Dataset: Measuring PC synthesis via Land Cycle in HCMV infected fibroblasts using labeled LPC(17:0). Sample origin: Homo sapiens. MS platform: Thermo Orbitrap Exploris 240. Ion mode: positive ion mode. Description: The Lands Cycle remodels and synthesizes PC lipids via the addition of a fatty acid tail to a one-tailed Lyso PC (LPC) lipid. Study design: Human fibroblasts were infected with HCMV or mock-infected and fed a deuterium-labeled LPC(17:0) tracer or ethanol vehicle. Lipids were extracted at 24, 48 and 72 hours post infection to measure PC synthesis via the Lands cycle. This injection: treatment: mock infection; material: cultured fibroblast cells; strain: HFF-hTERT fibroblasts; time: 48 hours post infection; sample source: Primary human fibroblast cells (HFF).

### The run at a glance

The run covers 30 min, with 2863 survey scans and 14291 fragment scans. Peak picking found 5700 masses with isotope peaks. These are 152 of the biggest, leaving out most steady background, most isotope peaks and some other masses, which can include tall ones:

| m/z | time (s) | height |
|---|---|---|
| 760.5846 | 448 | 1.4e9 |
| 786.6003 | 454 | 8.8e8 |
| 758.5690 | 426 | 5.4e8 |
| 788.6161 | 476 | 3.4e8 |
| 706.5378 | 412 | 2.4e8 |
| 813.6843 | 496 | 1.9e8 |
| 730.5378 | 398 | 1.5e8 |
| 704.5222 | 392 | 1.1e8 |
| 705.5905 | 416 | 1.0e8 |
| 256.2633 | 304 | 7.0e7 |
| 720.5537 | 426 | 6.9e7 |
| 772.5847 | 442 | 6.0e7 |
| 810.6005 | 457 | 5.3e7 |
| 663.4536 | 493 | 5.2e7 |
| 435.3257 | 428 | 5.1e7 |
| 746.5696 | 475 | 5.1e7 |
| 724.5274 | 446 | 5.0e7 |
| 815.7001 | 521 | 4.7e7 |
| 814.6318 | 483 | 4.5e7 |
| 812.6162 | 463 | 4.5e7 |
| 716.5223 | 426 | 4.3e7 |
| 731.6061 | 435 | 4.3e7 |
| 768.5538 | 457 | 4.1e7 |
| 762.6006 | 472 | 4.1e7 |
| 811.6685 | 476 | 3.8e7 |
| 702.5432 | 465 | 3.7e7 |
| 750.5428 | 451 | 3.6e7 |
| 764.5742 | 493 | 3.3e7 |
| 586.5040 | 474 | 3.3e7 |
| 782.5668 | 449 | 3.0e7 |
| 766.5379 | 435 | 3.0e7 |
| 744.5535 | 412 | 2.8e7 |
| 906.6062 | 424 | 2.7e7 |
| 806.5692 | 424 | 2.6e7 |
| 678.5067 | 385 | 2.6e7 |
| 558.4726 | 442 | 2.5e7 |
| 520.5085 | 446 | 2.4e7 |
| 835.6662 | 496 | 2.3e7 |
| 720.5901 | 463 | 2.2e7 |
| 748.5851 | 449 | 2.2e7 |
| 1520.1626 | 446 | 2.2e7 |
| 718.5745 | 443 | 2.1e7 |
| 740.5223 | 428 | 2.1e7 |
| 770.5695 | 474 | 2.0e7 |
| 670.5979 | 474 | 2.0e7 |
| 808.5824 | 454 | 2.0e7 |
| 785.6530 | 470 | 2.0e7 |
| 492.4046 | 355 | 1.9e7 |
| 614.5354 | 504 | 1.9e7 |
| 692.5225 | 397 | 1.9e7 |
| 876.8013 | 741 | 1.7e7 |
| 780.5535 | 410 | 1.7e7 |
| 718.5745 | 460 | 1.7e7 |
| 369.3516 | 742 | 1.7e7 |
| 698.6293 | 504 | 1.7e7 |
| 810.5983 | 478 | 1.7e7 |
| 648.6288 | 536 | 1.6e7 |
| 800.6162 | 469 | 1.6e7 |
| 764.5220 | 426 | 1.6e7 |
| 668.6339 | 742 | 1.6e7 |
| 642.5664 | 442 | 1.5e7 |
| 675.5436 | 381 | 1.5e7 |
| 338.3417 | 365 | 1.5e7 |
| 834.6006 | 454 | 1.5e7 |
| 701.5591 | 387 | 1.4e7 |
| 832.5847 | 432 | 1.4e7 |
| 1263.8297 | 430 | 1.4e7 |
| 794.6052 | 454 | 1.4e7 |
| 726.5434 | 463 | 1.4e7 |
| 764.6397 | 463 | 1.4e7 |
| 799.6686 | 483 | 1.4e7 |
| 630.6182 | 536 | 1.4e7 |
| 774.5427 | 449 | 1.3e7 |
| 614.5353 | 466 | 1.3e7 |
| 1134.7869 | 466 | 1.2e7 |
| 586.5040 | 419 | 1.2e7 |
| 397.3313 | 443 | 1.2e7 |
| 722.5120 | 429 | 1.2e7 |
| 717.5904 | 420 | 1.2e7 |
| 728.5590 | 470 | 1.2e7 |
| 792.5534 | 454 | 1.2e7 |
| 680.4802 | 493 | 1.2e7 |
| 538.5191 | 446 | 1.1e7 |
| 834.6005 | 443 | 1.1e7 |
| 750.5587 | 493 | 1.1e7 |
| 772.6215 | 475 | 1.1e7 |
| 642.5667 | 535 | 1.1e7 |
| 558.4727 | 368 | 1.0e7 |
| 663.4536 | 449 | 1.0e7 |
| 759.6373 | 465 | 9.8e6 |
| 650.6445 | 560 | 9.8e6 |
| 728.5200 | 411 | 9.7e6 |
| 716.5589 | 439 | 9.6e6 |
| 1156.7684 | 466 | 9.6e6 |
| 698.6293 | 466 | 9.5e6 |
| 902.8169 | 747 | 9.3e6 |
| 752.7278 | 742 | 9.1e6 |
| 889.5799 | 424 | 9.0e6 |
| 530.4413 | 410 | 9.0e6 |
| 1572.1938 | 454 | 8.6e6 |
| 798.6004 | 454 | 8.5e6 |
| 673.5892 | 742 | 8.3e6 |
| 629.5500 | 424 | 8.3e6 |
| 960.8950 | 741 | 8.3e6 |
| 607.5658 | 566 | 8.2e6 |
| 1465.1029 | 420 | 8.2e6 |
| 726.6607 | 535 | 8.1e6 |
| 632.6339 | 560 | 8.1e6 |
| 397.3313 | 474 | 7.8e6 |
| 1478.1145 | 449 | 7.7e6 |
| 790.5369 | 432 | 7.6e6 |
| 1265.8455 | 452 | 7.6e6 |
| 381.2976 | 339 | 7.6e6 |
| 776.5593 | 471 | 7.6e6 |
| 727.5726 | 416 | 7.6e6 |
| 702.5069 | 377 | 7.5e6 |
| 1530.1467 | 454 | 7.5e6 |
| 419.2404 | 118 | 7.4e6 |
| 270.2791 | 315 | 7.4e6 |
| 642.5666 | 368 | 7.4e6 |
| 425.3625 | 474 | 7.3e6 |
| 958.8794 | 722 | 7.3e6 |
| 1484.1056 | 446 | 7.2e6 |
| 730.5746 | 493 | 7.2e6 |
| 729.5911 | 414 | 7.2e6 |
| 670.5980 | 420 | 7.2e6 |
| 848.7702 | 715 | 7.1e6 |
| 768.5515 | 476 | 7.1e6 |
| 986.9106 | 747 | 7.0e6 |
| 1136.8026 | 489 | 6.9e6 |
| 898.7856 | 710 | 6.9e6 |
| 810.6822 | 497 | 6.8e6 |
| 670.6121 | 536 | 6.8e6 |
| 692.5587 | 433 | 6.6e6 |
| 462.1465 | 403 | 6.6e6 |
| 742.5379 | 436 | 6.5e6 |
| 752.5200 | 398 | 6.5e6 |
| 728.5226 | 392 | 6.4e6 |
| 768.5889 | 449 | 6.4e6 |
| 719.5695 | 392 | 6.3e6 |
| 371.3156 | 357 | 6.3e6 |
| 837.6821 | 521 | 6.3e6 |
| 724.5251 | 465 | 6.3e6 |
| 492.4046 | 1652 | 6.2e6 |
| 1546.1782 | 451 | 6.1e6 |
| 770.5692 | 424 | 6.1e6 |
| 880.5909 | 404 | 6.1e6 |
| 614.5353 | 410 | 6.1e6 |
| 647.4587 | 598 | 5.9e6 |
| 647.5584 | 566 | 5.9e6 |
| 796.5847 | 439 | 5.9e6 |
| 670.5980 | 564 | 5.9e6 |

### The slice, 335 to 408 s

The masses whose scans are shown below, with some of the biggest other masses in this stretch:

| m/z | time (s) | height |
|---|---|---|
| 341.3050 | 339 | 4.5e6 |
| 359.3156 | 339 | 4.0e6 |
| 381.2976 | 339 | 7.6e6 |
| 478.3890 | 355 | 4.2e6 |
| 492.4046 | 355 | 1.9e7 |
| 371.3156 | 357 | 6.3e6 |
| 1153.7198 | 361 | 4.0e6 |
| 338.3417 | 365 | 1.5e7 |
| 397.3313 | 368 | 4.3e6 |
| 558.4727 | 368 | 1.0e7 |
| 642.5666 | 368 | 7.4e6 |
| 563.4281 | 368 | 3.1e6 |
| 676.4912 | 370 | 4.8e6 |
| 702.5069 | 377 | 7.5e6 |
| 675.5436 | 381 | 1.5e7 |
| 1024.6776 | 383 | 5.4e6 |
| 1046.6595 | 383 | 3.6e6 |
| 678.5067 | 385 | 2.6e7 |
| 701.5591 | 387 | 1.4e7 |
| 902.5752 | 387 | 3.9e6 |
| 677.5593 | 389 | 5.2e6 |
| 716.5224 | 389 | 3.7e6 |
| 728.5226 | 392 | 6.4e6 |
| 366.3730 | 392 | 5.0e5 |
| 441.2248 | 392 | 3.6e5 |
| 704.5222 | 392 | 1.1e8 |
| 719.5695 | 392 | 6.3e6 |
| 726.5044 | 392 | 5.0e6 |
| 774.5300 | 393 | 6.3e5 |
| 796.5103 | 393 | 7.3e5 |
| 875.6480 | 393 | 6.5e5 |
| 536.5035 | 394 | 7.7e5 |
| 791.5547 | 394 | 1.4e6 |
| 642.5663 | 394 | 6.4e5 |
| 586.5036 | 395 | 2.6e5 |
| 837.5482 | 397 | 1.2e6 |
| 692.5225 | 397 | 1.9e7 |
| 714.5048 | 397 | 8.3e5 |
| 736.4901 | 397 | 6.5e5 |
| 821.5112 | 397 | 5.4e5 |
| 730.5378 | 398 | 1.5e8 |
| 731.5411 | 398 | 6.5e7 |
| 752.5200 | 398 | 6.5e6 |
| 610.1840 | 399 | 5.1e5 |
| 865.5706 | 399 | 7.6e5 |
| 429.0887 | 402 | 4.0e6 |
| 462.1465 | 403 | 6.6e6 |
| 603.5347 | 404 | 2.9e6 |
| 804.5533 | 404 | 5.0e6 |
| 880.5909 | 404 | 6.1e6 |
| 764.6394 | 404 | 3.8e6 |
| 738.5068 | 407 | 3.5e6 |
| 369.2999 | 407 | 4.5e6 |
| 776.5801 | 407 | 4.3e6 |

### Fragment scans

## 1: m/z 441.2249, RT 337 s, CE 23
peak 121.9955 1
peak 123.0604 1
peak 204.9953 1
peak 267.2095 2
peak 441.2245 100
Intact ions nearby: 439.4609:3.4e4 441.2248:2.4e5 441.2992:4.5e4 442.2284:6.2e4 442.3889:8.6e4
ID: Best ion formula, uncertain: C24H34NaO6+. This scan alone may not settle the call.

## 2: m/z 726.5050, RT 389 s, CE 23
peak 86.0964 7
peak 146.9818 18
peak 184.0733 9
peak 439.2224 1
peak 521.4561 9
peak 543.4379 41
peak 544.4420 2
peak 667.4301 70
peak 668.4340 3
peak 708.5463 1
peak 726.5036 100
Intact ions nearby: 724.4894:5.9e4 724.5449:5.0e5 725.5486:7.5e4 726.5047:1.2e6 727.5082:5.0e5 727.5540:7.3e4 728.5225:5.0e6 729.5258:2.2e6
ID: Ion formula C38H74NNaO8P+; adduct and structure open. Estimated probability 0.98.
Assigned peaks:
- 86.0964 = C5H12N+
- 146.9818 = C2H5NaO4P+
- 521.4561 = C33H61O4+
- 543.4379 = C33H60NaO4+
- 667.4301 = C35H65NaO8P+
- 726.5036 = precursor

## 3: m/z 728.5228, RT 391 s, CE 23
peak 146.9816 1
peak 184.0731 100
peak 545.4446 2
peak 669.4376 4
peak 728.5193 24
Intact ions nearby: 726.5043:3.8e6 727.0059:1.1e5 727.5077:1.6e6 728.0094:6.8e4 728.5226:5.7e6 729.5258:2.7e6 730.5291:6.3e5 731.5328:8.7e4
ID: [M+H]+ of PC 32:3, C40H74NO8P. Estimated probability 0.97.
Assigned peaks:
- 184.0731 = C5H15NO4P+
- 728.5193 = precursor

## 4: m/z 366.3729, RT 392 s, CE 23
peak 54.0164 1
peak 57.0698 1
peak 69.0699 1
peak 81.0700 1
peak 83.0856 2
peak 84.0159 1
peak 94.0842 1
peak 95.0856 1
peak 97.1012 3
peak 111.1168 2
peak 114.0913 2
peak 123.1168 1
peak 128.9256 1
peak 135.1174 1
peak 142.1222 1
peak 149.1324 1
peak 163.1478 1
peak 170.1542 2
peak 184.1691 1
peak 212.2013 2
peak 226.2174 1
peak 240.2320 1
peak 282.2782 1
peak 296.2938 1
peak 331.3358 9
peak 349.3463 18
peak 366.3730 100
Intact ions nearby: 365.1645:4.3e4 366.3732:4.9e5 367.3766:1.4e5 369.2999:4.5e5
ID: Ion formula C24H48NO+; adduct and structure open. Estimated probability 1.00. Class: Fatty Acyls.
Assigned peaks:
- 57.0698 = C4H9+
- 69.0699 = C5H9+
- 81.0700 = C6H9+
- 83.0856 = C6H11+
- 95.0856 = C7H11+
- 97.1012 = C7H13+
- 111.1168 = C8H15+
- 114.0913 = C6H12NO+
- 123.1168 = C9H15+
- 135.1174 = C10H15+
- 142.1222 = C8H16NO+
- 149.1324 = C11H17+
- 163.1478 = C12H19+
- 170.1542 = C10H20NO+
- 184.1691 = C11H22NO+
- 212.2013 = C13H26NO+
- 226.2174 = C14H28NO+
- 240.2320 = C15H30NO+
- 282.2782 = C18H36NO+
- 296.2938 = C19H38NO+
- 331.3358 = C24H43+
- 349.3463 = C24H45O+
- 366.3730 = precursor

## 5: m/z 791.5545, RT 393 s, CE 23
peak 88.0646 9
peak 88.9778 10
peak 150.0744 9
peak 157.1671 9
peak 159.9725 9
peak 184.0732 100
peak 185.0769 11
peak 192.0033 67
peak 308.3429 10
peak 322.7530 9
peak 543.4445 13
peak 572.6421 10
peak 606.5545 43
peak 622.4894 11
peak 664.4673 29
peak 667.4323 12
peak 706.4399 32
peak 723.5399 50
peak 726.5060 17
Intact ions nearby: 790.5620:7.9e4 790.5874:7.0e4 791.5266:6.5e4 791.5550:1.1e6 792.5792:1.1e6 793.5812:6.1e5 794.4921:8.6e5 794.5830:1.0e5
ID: A weak lead: PS 35:2, C41H76NO10P, [M+NH4]+. Estimated probability 0.52.
Assigned peaks:
- 184.0732 = C5H15NO4P+
- 726.5060 = C40H73NO8P+

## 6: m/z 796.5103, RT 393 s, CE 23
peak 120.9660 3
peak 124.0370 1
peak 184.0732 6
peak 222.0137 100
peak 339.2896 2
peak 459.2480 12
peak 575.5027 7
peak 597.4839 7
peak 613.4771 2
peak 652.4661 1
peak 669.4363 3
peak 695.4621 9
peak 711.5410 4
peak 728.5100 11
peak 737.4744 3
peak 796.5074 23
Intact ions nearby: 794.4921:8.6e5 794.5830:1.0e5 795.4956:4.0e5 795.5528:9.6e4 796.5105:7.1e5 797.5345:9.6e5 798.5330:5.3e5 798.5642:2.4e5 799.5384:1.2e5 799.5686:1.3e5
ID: Elutes with scan 5, and the two masses fit one molecule, C41H76NO10P, as [M+NH4]+ there and [M+Na]+ here. The ion is then C41H76NNaO10P+.
Assigned peaks:
- 222.0137 = C4H10NNaO6P+
- 459.2480 = C21H41NaO7P+
- 575.5027 = C37H67O4+
- 695.4621 = C37H69NaO8P+
- 796.5074 = precursor

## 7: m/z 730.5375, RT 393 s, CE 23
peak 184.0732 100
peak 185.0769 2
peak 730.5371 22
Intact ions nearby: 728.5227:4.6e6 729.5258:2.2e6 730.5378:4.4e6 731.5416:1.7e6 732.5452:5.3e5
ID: Likely formula C40H76NO8P ([M+H]+, ion C40H77NO8P+). Estimated probability 0.88.
Assigned peaks:
- 184.0732 = C5H15NO4P+
- 730.5371 = precursor

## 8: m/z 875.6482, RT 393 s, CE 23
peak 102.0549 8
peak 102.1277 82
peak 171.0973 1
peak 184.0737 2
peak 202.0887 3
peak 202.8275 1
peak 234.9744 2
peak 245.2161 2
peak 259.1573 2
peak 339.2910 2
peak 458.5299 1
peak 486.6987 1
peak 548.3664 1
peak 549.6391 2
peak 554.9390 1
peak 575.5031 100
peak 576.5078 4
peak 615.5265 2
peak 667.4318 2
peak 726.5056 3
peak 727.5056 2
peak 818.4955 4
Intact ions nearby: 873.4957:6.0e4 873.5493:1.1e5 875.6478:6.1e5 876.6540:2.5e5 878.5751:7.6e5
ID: No confident match or formula.

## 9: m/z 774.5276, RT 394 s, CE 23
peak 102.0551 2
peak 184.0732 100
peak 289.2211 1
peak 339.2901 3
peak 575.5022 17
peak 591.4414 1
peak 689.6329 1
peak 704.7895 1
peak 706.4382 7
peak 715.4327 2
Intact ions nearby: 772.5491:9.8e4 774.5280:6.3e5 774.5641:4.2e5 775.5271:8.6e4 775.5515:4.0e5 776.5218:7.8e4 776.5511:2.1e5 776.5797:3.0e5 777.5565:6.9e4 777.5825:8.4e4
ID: Comes out with scan 5, and the two masses fit one molecule, C41H76NO10P, as [M+NH4]+ there and [M+H]+ here. The ion is then C41H77NO10P+.
Assigned peaks:
- 184.0732 = C5H15NO4P+
- 575.5022 = C37H67O4+

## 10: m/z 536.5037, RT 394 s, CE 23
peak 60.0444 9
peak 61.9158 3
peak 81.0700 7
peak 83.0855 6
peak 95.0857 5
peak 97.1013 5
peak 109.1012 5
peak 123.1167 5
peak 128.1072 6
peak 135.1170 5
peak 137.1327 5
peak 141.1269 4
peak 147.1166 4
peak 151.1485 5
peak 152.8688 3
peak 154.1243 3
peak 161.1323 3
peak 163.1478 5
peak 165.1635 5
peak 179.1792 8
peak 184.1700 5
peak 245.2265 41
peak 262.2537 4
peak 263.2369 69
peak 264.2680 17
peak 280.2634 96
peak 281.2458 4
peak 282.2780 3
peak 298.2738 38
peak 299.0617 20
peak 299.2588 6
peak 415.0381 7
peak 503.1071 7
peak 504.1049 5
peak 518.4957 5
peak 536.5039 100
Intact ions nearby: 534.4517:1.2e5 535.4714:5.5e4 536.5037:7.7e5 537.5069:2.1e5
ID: Ion formula C34H66NO3+; adduct and structure open. Estimated probability 0.99.
Assigned peaks:
- 60.0444 = C2H6NO+
- 81.0700 = C6H9+
- 83.0855 = C6H11+
- 95.0857 = C7H11+
- 97.1013 = C7H13+
- 109.1012 = C8H13+
- 123.1167 = C9H15+
- 128.1072 = C7H14NO+
- 135.1170 = C10H15+
- 137.1327 = C10H17+
- 147.1166 = C11H15+
- 151.1485 = C11H19+
- 163.1478 = C12H19+
- 165.1635 = C12H21+
- 179.1792 = C13H23+
- 184.1700 = C11H22NO+
- 245.2265 = C18H29+
- 263.2369 = C18H31O+
- 264.2680 = C18H34N+
- 280.2634 = C18H34NO+
- 298.2738 = C18H36NO2+
- 299.2588 = C18H35O3+
- 536.5039 = precursor

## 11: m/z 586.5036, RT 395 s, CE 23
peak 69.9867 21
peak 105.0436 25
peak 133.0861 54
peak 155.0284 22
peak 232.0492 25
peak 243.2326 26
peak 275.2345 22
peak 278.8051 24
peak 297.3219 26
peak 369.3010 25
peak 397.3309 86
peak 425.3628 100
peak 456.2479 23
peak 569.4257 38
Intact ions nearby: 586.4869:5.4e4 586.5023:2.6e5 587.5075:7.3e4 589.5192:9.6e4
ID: Best ion formula, uncertain: C34H68NO6+.
Assigned peaks:
- 243.2326 = C15H31O2+
- 397.3309 = C24H45O4+
- 425.3628 = C26H49O4+

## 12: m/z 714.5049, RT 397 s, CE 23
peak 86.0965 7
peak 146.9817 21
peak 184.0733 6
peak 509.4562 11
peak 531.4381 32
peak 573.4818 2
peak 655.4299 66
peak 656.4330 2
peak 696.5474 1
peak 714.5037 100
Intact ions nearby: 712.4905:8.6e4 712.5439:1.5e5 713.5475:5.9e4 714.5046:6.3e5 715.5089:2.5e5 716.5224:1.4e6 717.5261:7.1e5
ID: Likely formula C37H74NO8P ([M+Na]+, ion C37H74NNaO8P+). Estimated probability 0.97. Class: Glycerophospholipids.
Assigned peaks:
- 86.0965 = C5H12N+
- 146.9817 = C2H5NaO4P+
- 509.4562 = C32H61O4+
- 531.4381 = C32H60NaO4+
- 655.4299 = C34H65NaO8P+
- 714.5037 = precursor

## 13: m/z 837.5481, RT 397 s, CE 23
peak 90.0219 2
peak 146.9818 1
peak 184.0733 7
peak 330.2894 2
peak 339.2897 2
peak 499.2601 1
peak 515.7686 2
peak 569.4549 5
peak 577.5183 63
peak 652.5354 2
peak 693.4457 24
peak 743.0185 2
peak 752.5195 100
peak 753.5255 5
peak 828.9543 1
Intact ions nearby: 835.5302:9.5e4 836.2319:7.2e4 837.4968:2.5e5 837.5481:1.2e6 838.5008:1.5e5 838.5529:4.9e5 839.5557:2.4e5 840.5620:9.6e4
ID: Likely formula C43H81O13P ([M+H]+, ion C43H82O13P+). Estimated probability 0.96. Class: Glycerophospholipids.
Assigned peaks:
- 569.4549 = C30H66O7P+
- 577.5183 = C37H69O4+

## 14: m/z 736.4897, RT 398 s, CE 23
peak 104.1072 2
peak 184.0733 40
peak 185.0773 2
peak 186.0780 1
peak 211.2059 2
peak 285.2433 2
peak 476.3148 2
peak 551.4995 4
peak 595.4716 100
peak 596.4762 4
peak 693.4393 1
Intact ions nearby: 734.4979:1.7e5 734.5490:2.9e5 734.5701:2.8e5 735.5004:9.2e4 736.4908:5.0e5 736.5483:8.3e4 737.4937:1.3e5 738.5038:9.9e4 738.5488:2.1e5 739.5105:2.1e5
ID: Ion formula C41H71NO8P+; adduct and structure open. Estimated probability 0.99. Class: Glycerophospholipids.
Assigned peaks:
- 184.0733 = C5H15NO4P+
- 595.4716 = C39H63O4+

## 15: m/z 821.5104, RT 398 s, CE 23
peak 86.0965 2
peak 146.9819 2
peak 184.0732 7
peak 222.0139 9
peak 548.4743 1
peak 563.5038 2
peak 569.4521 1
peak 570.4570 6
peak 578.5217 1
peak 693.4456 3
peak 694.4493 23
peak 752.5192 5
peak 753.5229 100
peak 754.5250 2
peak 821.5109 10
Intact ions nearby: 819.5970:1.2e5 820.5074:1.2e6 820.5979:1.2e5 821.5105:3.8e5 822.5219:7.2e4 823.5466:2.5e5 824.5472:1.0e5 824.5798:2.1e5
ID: Ion formula C44H79KO9P+; adduct and structure open. Another ion of the same compound would help confirm this.

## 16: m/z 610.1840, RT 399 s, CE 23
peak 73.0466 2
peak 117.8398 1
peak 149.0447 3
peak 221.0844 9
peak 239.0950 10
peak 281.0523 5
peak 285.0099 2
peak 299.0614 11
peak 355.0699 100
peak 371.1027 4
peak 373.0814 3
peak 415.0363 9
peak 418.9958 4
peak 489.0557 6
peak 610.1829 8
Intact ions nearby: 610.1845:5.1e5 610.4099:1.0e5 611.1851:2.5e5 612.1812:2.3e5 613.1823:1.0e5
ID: Likely siloxane background ion. Estimated probability 0.95.

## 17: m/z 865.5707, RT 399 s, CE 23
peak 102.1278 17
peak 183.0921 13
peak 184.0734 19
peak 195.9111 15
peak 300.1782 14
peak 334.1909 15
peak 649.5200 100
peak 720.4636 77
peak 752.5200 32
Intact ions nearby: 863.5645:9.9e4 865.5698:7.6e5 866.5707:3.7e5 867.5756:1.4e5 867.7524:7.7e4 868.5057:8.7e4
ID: A weak lead: PI 36:2, C45H83O13P, [M+H]+. What was isolated is the M+2 isotope of that ion. Estimated probability 0.61.

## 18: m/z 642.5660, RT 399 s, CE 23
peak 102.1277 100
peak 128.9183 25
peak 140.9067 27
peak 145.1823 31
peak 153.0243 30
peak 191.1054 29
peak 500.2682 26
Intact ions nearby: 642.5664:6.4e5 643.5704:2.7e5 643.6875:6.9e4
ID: Best ion formula, uncertain: C38H76NO6+. This scan alone may not settle the call. Some main peaks are unassigned, so the spectrum may be mixed.

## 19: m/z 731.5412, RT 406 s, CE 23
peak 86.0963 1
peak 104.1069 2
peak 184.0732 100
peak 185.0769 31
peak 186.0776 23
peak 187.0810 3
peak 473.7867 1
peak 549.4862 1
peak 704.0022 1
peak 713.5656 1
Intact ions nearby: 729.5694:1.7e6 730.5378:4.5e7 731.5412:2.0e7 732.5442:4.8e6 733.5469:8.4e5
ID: Likely the lipid PC 32:2 (C40H76NO8P, [M+H]+). What was isolated is the M+1 isotope of that ion. Estimated probability 0.82.

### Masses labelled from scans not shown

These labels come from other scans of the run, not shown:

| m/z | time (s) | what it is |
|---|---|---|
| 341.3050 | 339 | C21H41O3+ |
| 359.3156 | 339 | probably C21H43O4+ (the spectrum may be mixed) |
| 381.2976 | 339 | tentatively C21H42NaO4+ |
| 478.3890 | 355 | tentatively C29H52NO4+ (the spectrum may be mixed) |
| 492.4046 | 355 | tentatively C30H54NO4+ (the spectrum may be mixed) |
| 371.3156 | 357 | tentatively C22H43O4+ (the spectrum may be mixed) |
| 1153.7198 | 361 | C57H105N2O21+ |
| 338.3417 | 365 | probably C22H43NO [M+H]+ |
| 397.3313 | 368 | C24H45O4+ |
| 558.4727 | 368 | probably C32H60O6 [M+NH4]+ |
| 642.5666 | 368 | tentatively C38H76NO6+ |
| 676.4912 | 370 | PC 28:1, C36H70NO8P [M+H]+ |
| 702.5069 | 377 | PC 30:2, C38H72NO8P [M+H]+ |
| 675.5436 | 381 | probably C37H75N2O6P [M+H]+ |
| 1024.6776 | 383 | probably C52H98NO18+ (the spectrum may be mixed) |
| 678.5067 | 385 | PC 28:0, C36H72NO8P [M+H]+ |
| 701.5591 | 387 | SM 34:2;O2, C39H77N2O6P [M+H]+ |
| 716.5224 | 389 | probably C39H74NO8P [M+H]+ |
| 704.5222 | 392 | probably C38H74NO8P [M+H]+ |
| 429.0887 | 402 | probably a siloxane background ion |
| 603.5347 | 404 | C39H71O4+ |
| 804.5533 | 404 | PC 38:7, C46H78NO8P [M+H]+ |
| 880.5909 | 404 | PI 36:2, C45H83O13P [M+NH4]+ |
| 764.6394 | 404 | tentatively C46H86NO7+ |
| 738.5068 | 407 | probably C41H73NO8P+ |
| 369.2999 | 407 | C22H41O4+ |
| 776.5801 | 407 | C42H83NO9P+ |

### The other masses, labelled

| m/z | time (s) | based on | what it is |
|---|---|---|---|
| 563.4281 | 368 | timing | probably [M+Na]+ of the molecule that gives 558.4727 (C32H60O6) |
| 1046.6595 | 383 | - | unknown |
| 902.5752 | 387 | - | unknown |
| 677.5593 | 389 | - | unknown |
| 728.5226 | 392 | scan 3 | PC 32:3, C40H74NO8P [M+H]+ |
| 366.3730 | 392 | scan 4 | C24H48NO+ |
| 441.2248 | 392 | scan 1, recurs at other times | tentatively C24H34NaO6+ (perhaps background, or a peak's tail) |
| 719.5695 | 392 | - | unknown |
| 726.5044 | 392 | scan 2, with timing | probably [M+Na]+ of the molecule that gives 704.5222 (C38H74NO8P) |
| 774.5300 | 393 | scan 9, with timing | probably [M+H]+ of the molecule that gives 791.5547 (tentatively PS 35:2) |
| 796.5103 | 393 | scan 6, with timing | probably [M+Na]+ of the molecule that gives 791.5547 (tentatively PS 35:2) |
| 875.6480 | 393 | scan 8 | unknown |
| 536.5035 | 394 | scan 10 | C34H66NO3+ |
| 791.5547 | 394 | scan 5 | tentatively PS 35:2, C41H76NO10P [M+NH4]+ |
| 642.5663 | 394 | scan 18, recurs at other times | tentatively C38H76NO6+ (the spectrum may be mixed) (perhaps background, or a peak's tail) |
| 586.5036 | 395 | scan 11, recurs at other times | tentatively C34H68NO6+ (perhaps background, or a peak's tail) |
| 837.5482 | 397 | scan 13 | probably C43H81O13P [M+H]+ |
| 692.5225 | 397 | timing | probably [M+H]+ of the molecule that gives 714.5048 (C37H74NO8P) |
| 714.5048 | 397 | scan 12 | probably C37H74NO8P [M+Na]+ |
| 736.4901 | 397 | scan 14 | C41H71NO8P+ |
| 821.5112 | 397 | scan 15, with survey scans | probably an isotope peak of 820.5081, and not the ion that its scan alone suggests |
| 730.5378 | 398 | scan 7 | probably C40H76NO8P [M+H]+ |
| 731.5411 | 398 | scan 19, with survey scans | probably an isotope peak of 730.5378 |
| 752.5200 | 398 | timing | probably [M+Na]+ of the molecule that gives 730.5378 (C40H76NO8P) |
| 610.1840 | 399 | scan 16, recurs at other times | probably a siloxane background ion (perhaps background, or a peak's tail) |
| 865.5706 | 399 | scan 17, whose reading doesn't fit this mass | unknown |
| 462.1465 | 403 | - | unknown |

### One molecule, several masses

- At 368 s, 2 masses probably come from one molecule, C32H60O6: 558.4727 [M+NH4]+ and 563.4281 [M+Na]+.
- At 392 s, 2 masses probably come from one molecule, C38H74NO8P: 704.5222 [M+H]+ and 726.5044 [M+Na]+.
- At 394 s, 3 masses probably come from one molecule, tentatively PS 35:2 (C41H76NO10P): 791.5547 [M+NH4]+, 774.5300 [M+H]+ and 796.5103 [M+Na]+.
- At 397 s, 2 masses probably come from one molecule, C37H74NO8P: 714.5048 [M+Na]+ and 692.5225 [M+H]+.
- At 398 s, 2 masses probably come from one molecule, C40H76NO8P: 730.5378 [M+H]+ and 752.5200 [M+Na]+.